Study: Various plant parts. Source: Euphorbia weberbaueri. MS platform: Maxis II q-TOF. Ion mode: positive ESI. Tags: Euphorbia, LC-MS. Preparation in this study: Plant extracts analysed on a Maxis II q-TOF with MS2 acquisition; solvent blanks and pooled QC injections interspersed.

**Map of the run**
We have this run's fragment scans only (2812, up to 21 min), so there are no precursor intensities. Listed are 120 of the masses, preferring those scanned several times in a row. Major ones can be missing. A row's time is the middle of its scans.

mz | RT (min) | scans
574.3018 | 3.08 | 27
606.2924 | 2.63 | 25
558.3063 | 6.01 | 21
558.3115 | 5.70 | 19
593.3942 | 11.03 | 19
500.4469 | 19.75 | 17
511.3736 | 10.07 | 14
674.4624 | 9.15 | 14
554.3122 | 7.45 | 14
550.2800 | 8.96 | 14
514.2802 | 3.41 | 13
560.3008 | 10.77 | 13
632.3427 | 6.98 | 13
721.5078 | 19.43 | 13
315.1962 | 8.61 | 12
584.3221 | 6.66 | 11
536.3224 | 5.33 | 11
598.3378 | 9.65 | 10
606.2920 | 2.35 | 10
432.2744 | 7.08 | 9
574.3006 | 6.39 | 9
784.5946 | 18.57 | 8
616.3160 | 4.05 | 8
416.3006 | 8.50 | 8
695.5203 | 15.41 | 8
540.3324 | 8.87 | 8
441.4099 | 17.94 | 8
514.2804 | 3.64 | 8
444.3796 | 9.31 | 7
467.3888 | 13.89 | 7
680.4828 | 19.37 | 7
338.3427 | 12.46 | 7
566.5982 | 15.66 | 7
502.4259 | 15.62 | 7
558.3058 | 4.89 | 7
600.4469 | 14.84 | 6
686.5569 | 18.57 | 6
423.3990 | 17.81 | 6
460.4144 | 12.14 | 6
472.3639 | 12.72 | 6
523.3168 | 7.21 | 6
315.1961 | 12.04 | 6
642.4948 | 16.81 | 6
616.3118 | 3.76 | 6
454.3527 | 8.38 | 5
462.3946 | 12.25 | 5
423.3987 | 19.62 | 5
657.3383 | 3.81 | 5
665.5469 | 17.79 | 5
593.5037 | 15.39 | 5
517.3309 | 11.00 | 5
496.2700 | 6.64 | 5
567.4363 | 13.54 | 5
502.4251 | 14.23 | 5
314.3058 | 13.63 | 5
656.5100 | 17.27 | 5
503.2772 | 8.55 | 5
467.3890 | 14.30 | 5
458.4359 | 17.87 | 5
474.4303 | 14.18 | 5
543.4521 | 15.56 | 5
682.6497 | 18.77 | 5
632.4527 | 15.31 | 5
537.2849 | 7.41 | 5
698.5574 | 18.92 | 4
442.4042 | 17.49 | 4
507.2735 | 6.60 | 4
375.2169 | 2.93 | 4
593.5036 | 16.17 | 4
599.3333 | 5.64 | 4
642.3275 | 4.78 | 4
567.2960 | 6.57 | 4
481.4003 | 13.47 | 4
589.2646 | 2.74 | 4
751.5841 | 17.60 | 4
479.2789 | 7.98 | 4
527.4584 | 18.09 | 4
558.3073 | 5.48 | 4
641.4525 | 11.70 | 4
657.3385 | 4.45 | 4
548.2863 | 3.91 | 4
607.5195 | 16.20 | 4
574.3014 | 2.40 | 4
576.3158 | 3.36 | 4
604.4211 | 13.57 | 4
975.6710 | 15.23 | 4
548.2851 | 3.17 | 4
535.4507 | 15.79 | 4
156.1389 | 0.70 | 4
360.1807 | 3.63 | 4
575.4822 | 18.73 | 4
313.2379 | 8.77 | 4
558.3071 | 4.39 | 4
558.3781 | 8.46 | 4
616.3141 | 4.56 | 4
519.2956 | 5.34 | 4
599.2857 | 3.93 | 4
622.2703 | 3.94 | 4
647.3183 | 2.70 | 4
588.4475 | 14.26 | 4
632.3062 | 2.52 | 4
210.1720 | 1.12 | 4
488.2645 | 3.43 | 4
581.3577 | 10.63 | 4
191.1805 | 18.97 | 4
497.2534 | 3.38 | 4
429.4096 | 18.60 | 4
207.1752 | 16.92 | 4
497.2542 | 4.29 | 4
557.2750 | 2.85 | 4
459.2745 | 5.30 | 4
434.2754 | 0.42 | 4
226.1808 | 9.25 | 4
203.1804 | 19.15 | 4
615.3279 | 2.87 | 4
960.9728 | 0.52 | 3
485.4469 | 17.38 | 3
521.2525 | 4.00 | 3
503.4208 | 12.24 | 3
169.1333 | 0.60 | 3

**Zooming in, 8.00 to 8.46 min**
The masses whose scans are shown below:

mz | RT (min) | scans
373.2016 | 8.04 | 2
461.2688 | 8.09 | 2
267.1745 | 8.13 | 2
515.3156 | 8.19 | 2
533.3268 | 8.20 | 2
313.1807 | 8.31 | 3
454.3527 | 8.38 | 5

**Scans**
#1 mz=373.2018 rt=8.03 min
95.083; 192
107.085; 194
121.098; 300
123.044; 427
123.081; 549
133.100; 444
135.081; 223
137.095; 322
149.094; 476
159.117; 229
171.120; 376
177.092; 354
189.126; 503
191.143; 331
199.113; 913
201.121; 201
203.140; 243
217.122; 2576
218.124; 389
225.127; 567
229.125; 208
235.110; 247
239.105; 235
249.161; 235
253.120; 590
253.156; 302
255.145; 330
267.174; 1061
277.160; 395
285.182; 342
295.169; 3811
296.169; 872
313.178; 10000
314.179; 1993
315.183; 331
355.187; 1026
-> Neutral losses: C2H4O2 to 313.178. C22H29O5+; most likely C22H28O5 as [M+H]+. No structure assigned.

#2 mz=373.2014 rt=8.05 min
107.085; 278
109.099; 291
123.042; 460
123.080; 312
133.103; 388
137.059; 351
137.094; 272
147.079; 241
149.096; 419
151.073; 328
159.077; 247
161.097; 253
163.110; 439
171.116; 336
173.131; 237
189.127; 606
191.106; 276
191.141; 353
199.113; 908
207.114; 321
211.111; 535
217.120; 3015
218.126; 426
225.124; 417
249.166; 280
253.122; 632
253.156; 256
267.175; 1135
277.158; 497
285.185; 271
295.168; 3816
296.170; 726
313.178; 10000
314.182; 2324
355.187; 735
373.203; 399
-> Neutral losses: C2H4O2 to 313.178. C22H29O5+; most likely C22H28O5 as [M+H]+. No structure assigned.

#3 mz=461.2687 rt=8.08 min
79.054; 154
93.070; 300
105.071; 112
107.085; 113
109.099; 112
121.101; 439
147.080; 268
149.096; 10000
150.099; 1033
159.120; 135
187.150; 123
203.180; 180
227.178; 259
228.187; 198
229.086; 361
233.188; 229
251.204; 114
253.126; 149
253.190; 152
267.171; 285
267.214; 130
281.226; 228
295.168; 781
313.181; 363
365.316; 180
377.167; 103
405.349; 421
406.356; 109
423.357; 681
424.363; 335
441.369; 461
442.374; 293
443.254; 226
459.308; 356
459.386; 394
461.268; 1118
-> Best ion formula, uncertain: C30H37O4+. Another ion of the same compound would help confirm this.

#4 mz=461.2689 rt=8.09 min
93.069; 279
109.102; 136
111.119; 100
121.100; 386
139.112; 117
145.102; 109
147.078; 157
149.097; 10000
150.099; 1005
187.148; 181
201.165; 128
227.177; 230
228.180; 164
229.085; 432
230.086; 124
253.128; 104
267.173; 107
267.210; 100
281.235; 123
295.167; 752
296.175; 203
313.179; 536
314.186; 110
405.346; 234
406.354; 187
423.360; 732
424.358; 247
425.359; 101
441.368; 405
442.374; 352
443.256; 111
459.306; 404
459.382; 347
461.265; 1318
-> Best ion formula, uncertain: C30H37O4+. Another ion of the same compound would help confirm this.

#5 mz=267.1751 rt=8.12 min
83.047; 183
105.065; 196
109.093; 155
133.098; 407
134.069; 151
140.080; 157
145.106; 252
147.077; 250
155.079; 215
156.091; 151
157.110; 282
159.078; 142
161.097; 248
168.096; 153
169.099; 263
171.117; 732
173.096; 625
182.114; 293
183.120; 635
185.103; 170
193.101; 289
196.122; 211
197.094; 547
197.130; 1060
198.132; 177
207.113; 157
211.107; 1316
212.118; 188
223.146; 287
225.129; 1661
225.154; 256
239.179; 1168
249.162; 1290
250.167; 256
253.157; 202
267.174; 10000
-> Neutral losses: H2O to 249.162, CO to 239.179, C3H6 to 225.129. Best ion formula, uncertain: C19H23O+.
Possible structures for C19H24O2 [M+H-H2O]+ (probability): Methyltrienolone, CC1(O)CCC2C3CCC4=CC(=O)CCC4=C3C=CC21C 0.25; something else 0.75

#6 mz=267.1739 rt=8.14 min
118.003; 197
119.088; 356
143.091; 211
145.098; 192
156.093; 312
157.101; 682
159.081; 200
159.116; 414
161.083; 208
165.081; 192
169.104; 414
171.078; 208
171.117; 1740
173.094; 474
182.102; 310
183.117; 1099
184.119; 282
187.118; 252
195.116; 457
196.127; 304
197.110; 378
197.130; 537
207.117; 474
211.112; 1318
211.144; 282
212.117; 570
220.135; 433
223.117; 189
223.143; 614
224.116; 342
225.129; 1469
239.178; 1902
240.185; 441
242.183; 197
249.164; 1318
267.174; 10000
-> Best ion formula, uncertain: C19H23O+.

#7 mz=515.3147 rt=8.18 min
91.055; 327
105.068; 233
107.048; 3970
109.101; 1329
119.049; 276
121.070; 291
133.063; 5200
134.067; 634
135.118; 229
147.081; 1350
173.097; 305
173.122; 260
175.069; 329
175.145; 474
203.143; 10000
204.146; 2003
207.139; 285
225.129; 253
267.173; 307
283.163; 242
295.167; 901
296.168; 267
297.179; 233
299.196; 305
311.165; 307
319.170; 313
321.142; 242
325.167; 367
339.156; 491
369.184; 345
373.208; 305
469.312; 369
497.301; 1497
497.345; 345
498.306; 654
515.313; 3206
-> Neutral losses: H2O to 497.301. Best ion formula, uncertain: C34H43O4+. Another ion of the same compound would help confirm this.

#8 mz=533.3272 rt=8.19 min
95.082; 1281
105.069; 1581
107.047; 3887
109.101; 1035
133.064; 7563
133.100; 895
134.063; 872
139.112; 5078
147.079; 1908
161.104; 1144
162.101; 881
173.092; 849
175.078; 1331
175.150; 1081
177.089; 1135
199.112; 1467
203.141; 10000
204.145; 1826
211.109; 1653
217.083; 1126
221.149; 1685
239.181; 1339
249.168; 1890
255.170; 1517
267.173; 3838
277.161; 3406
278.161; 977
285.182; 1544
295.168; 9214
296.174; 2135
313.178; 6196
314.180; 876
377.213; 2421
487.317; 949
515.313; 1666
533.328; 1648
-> Neutral losses: H2O to 515.313. Best ion formula, uncertain: C34H45O5+. A better scan would help confirm this.

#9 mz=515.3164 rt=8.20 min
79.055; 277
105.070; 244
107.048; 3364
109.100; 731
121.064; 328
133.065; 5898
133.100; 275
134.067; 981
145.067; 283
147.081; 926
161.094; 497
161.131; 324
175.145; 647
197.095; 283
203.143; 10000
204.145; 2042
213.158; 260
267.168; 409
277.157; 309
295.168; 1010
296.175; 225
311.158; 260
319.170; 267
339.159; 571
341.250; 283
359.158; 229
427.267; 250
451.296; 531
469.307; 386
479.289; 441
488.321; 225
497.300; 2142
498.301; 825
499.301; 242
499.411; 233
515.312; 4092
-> Best ion formula, uncertain: C34H43O4+. Another ion of the same compound would help confirm this.

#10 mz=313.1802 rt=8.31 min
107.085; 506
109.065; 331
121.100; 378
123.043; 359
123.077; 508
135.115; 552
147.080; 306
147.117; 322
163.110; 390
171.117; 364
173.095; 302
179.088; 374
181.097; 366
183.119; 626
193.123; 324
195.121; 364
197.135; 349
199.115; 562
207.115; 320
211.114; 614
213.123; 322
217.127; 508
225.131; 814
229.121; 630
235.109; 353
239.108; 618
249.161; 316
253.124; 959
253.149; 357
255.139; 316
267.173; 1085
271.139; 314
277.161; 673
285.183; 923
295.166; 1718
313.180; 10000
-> Neutral losses: CO to 285.183, 2 H2O to 277.161, CH2O2 to 267.173, CH2O2 + H2O to 249.161. Best ion formula, uncertain: C20H25O3+.

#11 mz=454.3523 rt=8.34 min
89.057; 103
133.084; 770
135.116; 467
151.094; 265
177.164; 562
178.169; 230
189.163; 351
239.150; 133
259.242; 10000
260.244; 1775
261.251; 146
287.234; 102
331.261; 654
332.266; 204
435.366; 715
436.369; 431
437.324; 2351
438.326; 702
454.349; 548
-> Neutral losses: NH3 to 437.324. C26H48NO5+; most likely C26H44O5 as [M+NH4]+. No structure assigned.
Possible structures for C26H44O5 [M+NH4]+ (probability): CC(C)C1=CC2CCC3C(C)(C(=O)OCCOCCOCCO)CCCC3(C)C2CC1 (in silico) 0.10; something else 0.90

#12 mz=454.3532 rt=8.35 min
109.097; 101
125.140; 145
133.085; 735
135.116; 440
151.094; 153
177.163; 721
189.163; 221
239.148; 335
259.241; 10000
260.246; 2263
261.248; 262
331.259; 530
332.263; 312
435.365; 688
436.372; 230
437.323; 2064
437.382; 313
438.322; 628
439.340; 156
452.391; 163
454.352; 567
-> Neutral losses: NH3 to 437.323. C26H48NO5+; most likely C26H44O5 as [M+NH4]+. No structure assigned.
Possible structures for C26H44O5 [M+NH4]+ (probability): CC(C)C1=CC2CCC3C(C)(C(=O)OCCOCCOCCO)CCCC3(C)C2CC1 (in silico) 0.10; something else 0.90

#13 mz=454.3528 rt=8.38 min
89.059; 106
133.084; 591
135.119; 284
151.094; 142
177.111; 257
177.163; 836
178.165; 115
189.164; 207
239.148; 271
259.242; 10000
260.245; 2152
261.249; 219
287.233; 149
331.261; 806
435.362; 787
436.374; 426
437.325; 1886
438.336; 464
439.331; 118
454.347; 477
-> Neutral losses: NH3 to 437.325. C26H48NO5+; most likely C26H44O5 as [M+NH4]+. No structure assigned. Class: Prenol lipids.
Possible structures for C26H44O5 [M+NH4]+ (probability): CC(C)C1=CC2CCC3C(C)(C(=O)OCCOCCOCCO)CCCC3(C)C2CC1 (in silico) 0.10; something else 0.90

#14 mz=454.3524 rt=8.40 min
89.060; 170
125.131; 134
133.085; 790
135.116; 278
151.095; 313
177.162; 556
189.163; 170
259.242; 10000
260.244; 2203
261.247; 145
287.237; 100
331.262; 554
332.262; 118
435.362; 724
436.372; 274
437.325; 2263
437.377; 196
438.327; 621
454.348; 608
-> Neutral losses: NH3 to 437.325. C26H48NO5+; most likely C26H44O5 as [M+NH4]+. No structure assigned. Class: Prenol lipids.
Possible structures for C26H44O5 [M+NH4]+ (probability): CC(C)C1=CC2CCC3C(C)(C(=O)OCCOCCOCCO)CCCC3(C)C2CC1 (in silico) 0.10; something else 0.90

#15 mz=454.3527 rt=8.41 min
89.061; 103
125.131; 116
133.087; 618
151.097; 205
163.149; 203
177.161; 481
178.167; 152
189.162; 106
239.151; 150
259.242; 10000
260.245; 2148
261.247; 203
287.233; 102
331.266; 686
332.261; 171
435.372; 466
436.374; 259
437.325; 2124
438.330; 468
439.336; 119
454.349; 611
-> Neutral losses: NH3 to 437.325. C26H48NO5+; most likely C26H44O5 as [M+NH4]+. No structure assigned.
Possible structures for C26H44O5 [M+NH4]+ (probability): CC(C)C1=CC2CCC3C(C)(C(=O)OCCOCCOCCO)CCCC3(C)C2CC1 (in silico) 0.10; something else 0.90

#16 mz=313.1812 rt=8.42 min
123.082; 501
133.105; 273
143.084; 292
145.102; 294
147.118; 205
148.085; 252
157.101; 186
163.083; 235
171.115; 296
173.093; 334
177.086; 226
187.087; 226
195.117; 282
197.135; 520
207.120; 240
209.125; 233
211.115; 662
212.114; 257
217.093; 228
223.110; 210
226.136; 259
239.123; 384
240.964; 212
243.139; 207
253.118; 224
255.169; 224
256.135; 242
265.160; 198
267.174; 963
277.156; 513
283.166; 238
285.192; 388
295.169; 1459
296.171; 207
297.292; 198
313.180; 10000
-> Neutral losses: H2O to 295.169, CH2O2 to 267.174. Best ion formula, uncertain: C20H25O3+.

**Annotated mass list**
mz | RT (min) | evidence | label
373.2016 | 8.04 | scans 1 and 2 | probably C22H28O5 [M+H]+
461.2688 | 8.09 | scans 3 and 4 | tentatively C30H37O4+
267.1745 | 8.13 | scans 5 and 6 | tentatively C19H23O+
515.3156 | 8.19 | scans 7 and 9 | tentatively C34H43O4+
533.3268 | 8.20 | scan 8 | tentatively C34H45O5+
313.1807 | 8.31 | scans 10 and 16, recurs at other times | tentatively C20H25O3+ (perhaps background, or a peak's tail)
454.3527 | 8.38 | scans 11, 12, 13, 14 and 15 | probably C26H44O5 [M+NH4]+